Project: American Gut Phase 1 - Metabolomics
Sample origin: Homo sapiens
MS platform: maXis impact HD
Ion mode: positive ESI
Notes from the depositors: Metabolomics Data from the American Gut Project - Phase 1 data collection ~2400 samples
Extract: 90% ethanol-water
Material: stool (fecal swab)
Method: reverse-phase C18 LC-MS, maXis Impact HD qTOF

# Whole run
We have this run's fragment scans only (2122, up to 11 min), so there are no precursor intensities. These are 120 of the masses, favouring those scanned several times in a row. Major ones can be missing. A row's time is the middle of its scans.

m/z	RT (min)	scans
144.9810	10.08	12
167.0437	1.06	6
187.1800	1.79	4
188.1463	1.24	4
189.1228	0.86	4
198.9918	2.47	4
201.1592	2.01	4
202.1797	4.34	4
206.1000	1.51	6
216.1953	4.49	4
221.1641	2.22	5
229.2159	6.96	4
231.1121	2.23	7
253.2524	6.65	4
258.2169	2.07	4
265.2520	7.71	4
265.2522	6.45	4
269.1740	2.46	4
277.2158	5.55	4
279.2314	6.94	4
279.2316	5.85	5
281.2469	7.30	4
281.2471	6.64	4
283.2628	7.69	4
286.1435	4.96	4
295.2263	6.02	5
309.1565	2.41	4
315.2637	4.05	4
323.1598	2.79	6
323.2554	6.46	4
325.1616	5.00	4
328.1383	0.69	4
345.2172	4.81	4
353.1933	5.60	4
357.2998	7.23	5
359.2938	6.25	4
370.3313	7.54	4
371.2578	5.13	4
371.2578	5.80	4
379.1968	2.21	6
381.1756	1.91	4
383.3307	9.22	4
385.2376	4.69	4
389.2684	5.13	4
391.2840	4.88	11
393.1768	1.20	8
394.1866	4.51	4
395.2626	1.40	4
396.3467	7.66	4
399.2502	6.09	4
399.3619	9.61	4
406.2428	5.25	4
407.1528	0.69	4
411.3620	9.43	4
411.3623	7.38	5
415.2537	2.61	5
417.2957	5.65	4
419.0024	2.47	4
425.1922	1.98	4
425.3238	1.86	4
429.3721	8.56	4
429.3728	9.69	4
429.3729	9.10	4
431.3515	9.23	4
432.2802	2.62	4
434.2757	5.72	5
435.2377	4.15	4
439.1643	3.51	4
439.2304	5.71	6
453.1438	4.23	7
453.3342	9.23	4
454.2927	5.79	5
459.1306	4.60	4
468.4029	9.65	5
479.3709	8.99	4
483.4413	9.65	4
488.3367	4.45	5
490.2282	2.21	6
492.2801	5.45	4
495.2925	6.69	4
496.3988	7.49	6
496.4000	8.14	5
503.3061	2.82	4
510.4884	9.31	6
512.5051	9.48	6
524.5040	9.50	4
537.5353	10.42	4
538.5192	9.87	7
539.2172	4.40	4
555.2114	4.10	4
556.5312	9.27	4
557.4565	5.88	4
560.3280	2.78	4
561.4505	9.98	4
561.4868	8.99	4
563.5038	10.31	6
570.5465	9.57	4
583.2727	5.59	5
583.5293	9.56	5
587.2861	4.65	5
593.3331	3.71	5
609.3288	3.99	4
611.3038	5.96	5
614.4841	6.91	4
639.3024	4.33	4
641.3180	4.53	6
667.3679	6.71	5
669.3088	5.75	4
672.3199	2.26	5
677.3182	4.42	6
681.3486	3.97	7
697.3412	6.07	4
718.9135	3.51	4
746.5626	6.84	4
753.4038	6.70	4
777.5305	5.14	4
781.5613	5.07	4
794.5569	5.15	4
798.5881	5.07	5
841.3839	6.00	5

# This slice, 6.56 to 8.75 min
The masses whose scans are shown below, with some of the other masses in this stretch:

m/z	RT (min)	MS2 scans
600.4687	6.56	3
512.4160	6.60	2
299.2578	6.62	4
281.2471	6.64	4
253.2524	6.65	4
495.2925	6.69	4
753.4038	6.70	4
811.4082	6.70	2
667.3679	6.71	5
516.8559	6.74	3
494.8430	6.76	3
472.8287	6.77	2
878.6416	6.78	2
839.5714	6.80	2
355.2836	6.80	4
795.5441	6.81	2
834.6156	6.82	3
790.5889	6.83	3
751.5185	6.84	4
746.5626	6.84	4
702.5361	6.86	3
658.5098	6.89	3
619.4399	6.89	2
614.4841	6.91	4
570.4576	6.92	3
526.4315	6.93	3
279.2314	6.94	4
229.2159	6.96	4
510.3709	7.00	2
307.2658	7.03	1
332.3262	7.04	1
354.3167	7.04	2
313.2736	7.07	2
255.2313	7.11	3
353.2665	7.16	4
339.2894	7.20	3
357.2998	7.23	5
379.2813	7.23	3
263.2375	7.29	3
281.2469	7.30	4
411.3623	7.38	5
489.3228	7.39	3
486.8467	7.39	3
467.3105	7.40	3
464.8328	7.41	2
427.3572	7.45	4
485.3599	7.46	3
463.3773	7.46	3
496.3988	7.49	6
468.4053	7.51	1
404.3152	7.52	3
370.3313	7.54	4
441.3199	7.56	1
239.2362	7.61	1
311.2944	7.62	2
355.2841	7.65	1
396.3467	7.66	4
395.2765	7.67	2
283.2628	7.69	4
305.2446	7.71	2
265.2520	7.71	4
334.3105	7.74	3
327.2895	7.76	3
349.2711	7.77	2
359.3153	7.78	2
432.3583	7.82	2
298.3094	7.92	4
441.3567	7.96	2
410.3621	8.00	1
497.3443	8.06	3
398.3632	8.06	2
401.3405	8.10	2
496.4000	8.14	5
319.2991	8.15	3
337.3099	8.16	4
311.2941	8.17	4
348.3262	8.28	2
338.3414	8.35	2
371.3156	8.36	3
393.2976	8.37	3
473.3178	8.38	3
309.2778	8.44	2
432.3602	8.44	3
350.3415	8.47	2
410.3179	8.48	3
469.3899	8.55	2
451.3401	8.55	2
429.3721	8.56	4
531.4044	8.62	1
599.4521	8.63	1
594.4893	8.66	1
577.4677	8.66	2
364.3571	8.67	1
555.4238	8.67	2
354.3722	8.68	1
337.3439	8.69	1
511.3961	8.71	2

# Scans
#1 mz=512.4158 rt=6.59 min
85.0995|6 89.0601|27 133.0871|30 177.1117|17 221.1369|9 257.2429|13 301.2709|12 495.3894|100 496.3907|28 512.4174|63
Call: Composition C26H58NO8+; not identified further. Likely class: Organooxygen compounds.
Peaks:
- 89.0601 = C4H9O2+
- 177.1117 = C8H17O4+
- 221.1369 = C10H21O5+
- 495.3894 = C26H55O8+
- 512.4174 = C26H58NO8+ precursor

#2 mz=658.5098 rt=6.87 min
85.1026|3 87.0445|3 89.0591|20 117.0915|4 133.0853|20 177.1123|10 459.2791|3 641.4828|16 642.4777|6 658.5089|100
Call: Composition C33H72NO11+; not identified further. Likely class: Organooxygen compounds.
Peaks:
- 87.0445 = C4H7O2+
- 89.0591 = C4H9O2+
- 117.0915 = C6H13O2+
- 133.0853 = C6H13O3+
- 177.1123 = C8H17O4+
- 459.2791 = C20H43O11+
- 641.4828 = C33H69O11+
- 642.4777 = C32H68NO11+
- 658.5089 = C33H72NO11+ precursor

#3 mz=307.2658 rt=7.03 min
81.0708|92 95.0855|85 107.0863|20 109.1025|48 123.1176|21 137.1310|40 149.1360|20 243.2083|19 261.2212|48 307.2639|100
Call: By mass alone: 123.1176 C9H15+, 107.0863 C8H11+, 95.0855 C7H11+.

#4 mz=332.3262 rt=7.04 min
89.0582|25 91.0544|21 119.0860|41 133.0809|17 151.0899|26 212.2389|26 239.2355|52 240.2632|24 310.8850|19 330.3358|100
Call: By mass alone: 119.0860 C9H11+, 91.0544 C7H7+.

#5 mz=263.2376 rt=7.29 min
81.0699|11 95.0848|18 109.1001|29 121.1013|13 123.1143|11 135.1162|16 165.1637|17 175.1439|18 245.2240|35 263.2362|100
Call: Composition C18H31O+; not identified further. Likely class: Fatty Acyls.
Peaks:
- 81.0699 = C6H9+
- 95.0848 = C7H11+
- 109.1001 = C8H13+
- 121.1013 = C9H13+
- 135.1162 = C10H15+
- 165.1637 = C12H21+
- 245.2240 = C18H29+
- 263.2362 = C18H31O+ precursor

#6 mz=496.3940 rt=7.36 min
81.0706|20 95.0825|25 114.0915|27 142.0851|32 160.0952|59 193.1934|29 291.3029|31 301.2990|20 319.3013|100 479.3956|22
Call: By mass alone: 114.0915 C6H12NO+, 81.0706 C6H9+.

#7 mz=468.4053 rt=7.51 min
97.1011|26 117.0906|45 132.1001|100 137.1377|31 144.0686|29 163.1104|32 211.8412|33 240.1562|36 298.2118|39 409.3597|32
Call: Best ion formula, uncertain: C28H54NO4+. Much of the strong signal is not assigned to this ion.

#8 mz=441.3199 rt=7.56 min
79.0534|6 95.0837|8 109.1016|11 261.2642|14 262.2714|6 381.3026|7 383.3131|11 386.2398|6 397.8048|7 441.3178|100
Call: By mass alone: 109.1016 C8H13+, 79.0534 C6H7+.

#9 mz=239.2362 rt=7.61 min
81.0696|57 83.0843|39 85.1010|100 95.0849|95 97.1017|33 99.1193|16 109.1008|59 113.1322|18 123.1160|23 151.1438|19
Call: Composition C16H31O+; not identified further. Likely class: Fatty Acyls.
Peaks:
- 81.0696 = C6H9+
- 83.0843 = C6H11+
- 85.1010 = C6H13+
- 95.0849 = C7H11+
- 97.1017 = C7H13+
- 109.1008 = C8H13+
- 113.1322 = C8H17+
- 123.1160 = C9H15+

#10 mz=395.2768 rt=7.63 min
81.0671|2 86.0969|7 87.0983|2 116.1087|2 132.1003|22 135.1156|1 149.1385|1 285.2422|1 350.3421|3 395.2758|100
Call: By mass alone: 149.1385 C5H17N4O+, 86.0969 C5H12N+.

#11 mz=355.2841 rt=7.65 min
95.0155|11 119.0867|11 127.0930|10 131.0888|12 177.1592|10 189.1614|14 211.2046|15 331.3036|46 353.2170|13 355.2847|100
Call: Best ion formula, uncertain: C21H39O4+. This scan alone may not settle the call.

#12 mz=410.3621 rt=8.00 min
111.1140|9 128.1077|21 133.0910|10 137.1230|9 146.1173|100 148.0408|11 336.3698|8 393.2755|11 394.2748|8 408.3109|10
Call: Composition C25H48NO3+; not identified further.
Peaks:
- 128.1077 = C7H14NO+
- 146.1173 = C7H16NO2+

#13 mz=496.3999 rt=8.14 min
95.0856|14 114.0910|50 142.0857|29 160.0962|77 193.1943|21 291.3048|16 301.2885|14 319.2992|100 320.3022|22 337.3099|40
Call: Orlistat, C29H53NO5, [M+H]+, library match (level 2). SMILES CCCCCCCCCCCC(CC1OC(=O)C1CCCCCC)OC(=O)C(CC(C)C)NC=O Branching and double-bond position are not determined by this spectrum.
Peaks:
- 95.0856 = C7H11+
- 114.0910 = C6H12NO+
- 142.0857 = C7H12NO2+
- 160.0962 = C7H14NO3+
- 193.1943 = C14H25+
- 291.3048 = C21H39+
- 301.2885 = C22H37+
- 319.2992 = C22H39O+
- 337.3099 = C22H41O2+

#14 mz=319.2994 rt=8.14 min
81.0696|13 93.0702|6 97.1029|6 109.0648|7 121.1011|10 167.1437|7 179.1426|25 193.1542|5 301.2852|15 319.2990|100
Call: Best ion formula, uncertain: C22H39O+.
Peaks:
- 81.0696 = C6H9+
- 93.0702 = C7H9+
- 109.0648 = C7H9O+
- 121.1011 = C9H13+
- 167.1437 = C11H19O+
- 179.1426 = C12H19O+
- 319.2990 = C22H39O+ precursor

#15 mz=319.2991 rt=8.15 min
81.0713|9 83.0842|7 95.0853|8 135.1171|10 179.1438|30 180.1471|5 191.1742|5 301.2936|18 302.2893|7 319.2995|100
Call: Composition C22H39O+; not identified further. This scan alone may not settle the call.

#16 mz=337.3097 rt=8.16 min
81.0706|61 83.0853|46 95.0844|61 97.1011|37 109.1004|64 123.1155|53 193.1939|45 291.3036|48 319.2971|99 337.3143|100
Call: Composition C22H41O2+; not identified further.
Peaks:
- 81.0706 = C6H9+
- 83.0853 = C6H11+
- 95.0844 = C7H11+
- 97.1011 = C7H13+
- 109.1004 = C8H13+
- 123.1155 = C9H15+
- 193.1939 = C14H25+
- 291.3036 = C21H39+
- 319.2971 = C22H39O+

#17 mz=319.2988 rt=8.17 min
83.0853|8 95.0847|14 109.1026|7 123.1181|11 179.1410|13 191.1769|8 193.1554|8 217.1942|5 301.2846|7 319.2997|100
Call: Composition C22H39O+; not identified further.

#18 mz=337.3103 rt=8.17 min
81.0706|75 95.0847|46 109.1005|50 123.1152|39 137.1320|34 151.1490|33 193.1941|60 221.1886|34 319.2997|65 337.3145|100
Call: Composition C22H41O2+; not identified further.

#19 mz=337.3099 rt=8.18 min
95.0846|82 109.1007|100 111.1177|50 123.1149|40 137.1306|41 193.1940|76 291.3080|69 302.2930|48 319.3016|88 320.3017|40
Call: Composition C22H41O2+; not identified further. This scan alone may not settle the call.

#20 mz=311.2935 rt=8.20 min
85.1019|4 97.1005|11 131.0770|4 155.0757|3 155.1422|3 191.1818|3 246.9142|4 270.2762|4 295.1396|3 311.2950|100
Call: C20H39O2+; most likely C20H38O2 as [M+H]+. No structure assigned.

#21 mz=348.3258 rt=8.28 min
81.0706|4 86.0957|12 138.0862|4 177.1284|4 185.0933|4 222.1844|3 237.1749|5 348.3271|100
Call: Best ion formula, uncertain: C23H42NO+.
Peaks:
- 81.0706 = C6H9+
- 86.0957 = C5H12N+
- 222.1844 = C14H24NO+
- 348.3271 = C23H42NO+ precursor

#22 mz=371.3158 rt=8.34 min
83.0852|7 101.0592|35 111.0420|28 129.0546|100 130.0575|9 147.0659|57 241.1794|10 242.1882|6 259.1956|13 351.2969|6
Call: Composition C22H43O4+; not identified further. This scan alone may not settle the call.
Peaks:
- 83.0852 = C6H11+
- 101.0592 = C5H9O2+
- 129.0546 = C6H9O3+
- 241.1794 = C14H25O3+

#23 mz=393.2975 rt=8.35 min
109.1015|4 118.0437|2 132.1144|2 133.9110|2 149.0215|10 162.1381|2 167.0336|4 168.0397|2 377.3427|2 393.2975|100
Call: Best ion formula, uncertain: C24H41O4+. This scan alone may not settle the call.

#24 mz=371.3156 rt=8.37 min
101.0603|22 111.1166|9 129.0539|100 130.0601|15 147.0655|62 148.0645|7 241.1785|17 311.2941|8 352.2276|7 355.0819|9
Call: Tentatively Di(2-ethylhexyl) adipate, CCCCC(CC)COC(=O)CCCCC(=O)OCC(CC)CCCC (C22H42O4, [M+H]+). Likely class: Fatty Acyls.
Chance of each structure for C22H42O4 [M+H]+:
- Di(2-ethylhexyl) adipate, CCCCC(CC)COC(=O)CCCCC(=O)OCC(CC)CCCC 68%
- bis(2,2,4-trimethylpentyl) hexanedioate, CC(C)CC(C)(C)COC(=O)CCCCC(=O)OCC(C)(C)CC(C)C 5%
- Dioctyl adipate, CCCCCCCCOC(=O)CCCCC(=O)OCCCCCCCC 4%
- none of these 23%
Peaks:
- 101.0603 = C5H9O2+
- 111.1166 = C8H15+
- 129.0539 = C6H9O3+
- 147.0655 = C6H11O4+
- 241.1785 = C14H25O3+
- 311.2941 = C20H39O2+

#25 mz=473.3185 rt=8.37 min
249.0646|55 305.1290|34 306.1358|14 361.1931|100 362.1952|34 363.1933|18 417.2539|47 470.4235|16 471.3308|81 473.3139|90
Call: Best ion formula, uncertain: C29H46O3P+. This scan alone may not settle the call.

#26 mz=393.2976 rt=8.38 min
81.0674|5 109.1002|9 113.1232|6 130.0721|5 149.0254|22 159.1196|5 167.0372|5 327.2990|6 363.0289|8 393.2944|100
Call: Comes out with scan 24, and the two masses fit one molecule, C22H42O4, as [M+H]+ there and [M+Na]+ here. Without that clue: By mass alone: 109.1002 C8H13+.

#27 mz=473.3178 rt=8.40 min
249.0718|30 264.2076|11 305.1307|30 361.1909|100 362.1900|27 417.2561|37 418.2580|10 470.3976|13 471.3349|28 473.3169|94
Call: C29H46O3P+; most likely C29H45O3P as [M+H]+. No structure assigned. Likely class: Benzene and substituted derivatives. This scan alone may not settle the call.
Chance of each structure for C29H45O3P [M+H]+:
- bis(2,4-ditert-butylphenyl) methyl phosphite, COP(Oc1ccc(C(C)(C)C)cc1C(C)(C)C)Oc1ccc(C(C)(C)C)cc1C(C)(C)C 24%
- CC(C)(C)c1ccc(OP(C)(=O)Oc2ccc(C(C)(C)C)cc2C(C)(C)C)c(C(C)(C)C)c1 7%
- Cc1cc(C(C)(C)C)c(OP(O)Oc2ccc(C(C)(C)C)cc2C(C)(C)C)c(C(C)(C)C)c1 3%
- none of these 66%
Peaks:
- 305.1307 = C17H22O3P+
- 361.1909 = C21H30O3P+
- 417.2561 = C25H38O3P+
- 473.3169 = C29H46O3P+ precursor

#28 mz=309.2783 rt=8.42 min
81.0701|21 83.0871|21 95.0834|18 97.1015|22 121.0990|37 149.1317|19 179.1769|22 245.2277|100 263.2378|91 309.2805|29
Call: Composition C20H37O2+; not identified further.

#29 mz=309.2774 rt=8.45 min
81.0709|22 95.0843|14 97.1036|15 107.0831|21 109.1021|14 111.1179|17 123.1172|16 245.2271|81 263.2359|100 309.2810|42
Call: Composition C20H37O2+; not identified further. Likely class: Fatty Acyls.
Peaks:
- 95.0843 = C7H11+
- 123.1172 = C9H15+
- 245.2271 = C18H29+
- 263.2359 = C18H31O+
- 309.2810 = C20H37O2+ precursor

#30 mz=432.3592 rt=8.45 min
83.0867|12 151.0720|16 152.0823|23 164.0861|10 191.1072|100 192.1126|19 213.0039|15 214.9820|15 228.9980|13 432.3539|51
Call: Tentative formulas, best first: C24H51NO3P+ 0.25; C26H46N3O2+ 0.08.

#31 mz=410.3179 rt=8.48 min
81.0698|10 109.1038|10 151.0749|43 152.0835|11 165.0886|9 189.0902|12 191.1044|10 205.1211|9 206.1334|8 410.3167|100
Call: By mass alone: 81.0698 C6H9+.

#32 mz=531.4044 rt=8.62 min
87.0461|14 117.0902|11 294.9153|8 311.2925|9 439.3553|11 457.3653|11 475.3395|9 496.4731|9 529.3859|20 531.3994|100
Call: Best ion formula, uncertain: C33H55O5+.

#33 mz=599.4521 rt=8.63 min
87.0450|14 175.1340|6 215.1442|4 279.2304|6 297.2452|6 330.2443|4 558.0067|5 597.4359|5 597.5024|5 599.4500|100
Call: Best ion formula, uncertain: C32H64NaO8+. Another ion of the same compound would help confirm this.

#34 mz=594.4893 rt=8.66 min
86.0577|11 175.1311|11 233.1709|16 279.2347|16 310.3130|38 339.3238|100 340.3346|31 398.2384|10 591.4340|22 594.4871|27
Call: Best ion formula, uncertain: C32H68NO8+. This scan alone may not settle the call. Much of the strong signal is not assigned to this ion.

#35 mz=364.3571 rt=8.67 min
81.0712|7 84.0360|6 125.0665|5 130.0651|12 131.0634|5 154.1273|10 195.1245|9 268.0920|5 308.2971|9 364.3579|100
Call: Best ion formula, uncertain: C24H46NO+.

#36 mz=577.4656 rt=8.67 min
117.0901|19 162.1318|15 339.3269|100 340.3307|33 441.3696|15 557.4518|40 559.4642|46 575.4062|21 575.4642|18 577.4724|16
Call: Best ion formula, uncertain: C32H65O8+. This scan alone may not settle the call. Much of the strong signal is not assigned to this ion.

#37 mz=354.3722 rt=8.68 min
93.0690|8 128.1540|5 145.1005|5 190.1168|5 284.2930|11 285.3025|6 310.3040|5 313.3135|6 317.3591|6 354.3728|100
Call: Best ion formula, uncertain: C23H48NO+.

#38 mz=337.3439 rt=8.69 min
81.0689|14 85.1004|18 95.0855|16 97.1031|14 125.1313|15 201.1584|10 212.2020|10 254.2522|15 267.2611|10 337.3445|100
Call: Best ion formula, uncertain: C23H45O+. This scan alone may not settle the call.

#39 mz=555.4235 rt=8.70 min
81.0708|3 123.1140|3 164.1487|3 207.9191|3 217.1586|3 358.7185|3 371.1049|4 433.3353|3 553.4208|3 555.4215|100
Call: Composition C30H60NaO7+; not identified further. This scan alone may not settle the call.

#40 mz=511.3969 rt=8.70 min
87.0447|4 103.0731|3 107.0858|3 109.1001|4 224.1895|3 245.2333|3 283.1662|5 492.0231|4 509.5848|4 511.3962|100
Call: Best ion formula, uncertain: C28H56NaO6+. This scan alone may not settle the call.

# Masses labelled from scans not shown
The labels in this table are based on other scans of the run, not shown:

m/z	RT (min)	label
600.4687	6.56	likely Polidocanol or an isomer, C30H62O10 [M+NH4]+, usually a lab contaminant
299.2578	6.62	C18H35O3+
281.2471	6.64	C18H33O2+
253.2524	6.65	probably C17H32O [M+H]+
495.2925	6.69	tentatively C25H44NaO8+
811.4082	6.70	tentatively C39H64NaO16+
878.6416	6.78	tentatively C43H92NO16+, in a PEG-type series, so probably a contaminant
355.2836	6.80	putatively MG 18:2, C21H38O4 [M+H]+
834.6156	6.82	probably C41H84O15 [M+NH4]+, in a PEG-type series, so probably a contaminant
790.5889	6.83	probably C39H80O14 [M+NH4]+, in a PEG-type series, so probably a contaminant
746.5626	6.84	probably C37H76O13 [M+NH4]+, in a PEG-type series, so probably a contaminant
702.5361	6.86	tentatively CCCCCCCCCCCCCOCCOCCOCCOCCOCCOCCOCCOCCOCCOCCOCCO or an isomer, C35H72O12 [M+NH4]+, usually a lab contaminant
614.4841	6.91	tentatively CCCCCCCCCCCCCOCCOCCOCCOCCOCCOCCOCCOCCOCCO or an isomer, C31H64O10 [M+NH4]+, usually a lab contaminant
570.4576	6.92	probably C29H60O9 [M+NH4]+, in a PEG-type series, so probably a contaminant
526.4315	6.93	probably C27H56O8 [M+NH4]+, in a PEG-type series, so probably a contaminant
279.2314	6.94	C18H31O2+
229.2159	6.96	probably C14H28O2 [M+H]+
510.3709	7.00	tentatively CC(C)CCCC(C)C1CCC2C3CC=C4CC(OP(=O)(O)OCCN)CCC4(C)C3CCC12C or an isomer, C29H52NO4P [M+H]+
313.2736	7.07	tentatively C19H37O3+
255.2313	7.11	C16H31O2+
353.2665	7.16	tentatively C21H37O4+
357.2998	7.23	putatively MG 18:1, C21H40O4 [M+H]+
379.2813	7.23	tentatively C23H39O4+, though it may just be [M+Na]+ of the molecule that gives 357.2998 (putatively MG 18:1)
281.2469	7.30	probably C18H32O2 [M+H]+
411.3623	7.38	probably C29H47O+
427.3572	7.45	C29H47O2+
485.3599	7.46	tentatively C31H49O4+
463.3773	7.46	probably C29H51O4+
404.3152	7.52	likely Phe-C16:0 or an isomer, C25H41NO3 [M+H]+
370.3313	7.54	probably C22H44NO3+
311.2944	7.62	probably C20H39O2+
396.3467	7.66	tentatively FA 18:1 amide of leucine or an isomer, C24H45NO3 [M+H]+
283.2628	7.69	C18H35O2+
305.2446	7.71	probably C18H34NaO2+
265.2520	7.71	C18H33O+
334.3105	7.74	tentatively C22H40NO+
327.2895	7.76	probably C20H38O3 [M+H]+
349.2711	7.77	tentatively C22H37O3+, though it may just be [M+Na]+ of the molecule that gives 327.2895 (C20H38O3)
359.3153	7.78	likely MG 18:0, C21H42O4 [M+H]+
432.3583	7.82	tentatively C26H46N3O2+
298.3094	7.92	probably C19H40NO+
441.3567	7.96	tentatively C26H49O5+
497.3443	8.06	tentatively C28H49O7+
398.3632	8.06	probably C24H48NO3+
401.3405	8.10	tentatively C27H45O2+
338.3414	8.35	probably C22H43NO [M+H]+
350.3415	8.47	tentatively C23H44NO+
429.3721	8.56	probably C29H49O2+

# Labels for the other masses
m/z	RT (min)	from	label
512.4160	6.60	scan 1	C26H58NO8+, in a PEG-type series, so probably a contaminant
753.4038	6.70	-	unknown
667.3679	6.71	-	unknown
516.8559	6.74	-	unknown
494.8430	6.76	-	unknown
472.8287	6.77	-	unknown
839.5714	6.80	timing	probably [M+Na]+ of the molecule that gives 834.6156 (C41H84O15), in a PEG-type series, so probably a contaminant
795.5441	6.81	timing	probably [M+Na]+ of the molecule that gives 790.5889 (C39H80O14), in a PEG-type series, so probably a contaminant
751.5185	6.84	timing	probably [M+Na]+ of the molecule that gives 746.5626 (C37H76O13), in a PEG-type series, so probably a contaminant
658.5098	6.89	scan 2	C33H72NO11+, in a PEG-type series, so probably a contaminant
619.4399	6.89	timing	probably [M+Na]+ of the molecule that gives 614.4841 (tentatively CCCCCCCCCCCCCOCCOCCOCCOCCOCCOCCOCCOCCOCCO or an isomer), usually a lab contaminant
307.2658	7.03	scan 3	unknown
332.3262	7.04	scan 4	unknown
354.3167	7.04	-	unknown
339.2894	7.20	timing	probably [M+H-H2O]+ of the molecule that gives 357.2998 (putatively MG 18:1)
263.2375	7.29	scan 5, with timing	probably [M+H-H2O]+ of the molecule that gives 281.2469 (C18H32O2)
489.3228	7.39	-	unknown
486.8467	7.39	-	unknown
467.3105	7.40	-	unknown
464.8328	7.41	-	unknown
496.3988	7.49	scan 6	unknown
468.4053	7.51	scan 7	tentatively C28H54NO4+ (the spectrum may be mixed)
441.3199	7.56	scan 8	unknown
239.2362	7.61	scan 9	C16H31O+
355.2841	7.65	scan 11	tentatively C21H39O4+
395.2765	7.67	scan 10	unknown
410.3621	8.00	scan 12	C25H48NO3+
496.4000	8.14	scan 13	putatively Orlistat or an isomer, C29H53NO5 [M+H]+
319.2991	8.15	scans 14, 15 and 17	tentatively C22H39O+
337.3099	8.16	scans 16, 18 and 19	C22H41O2+
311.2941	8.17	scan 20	probably C20H38O2 [M+H]+
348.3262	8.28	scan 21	tentatively C23H42NO+
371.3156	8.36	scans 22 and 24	tentatively Di(2-ethylhexyl) adipate, C22H42O4 [M+H]+, usually a lab contaminant
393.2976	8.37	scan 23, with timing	tentatively C24H41O4+, though it may just be [M+Na]+ of the molecule that gives 371.3156 (tentatively Di(2-ethylhexyl) adipate), usually a lab contaminant
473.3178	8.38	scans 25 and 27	probably C29H45O3P [M+H]+
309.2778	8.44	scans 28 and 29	probably C20H37O2+
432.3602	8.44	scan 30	unknown
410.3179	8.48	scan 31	unknown
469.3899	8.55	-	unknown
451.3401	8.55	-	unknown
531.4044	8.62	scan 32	tentatively C33H55O5+
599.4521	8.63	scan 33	tentatively C32H64NaO8+
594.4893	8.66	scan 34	tentatively C32H68NO8+ (the spectrum may be mixed)
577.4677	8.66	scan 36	tentatively C32H65O8+ (the spectrum may be mixed)
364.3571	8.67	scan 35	tentatively C24H46NO+
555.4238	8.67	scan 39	probably C30H60NaO7+
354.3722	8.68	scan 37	tentatively C23H48NO+
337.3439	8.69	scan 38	tentatively C23H45O+
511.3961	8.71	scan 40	tentatively C28H56NaO6+

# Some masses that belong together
- At 6.82 min, 2 masses probably come from one molecule, C41H84O15, in a PEG-type series, so probably a contaminant: 834.6156 [M+NH4]+ and 839.5714 [M+Na]+.
- At 6.83 min, 2 masses probably come from one molecule, C39H80O14, in a PEG-type series, so probably a contaminant: 790.5889 [M+NH4]+ and 795.5441 [M+Na]+.
- At 6.84 min, 2 masses probably come from one molecule, C37H76O13, in a PEG-type series, so probably a contaminant: 746.5626 [M+NH4]+ and 751.5185 [M+Na]+.
- At 6.91 min, 2 masses probably come from one molecule, tentatively CCCCCCCCCCCCCOCCOCCOCCOCCOCCOCCOCCOCCOCCO or an isomer (C31H64O10), usually a lab contaminant: 614.4841 [M+NH4]+ and 619.4399 [M+Na]+.
- At 7.23 min, 2 masses probably come from one molecule, putatively MG 18:1 (C21H40O4): 357.2998 [M+H]+ and 339.2894 [M+H-H2O]+.
- At 7.30 min, 2 masses probably come from one molecule, C18H32O2: 281.2469 [M+H]+ and 263.2375 [M+H-H2O]+.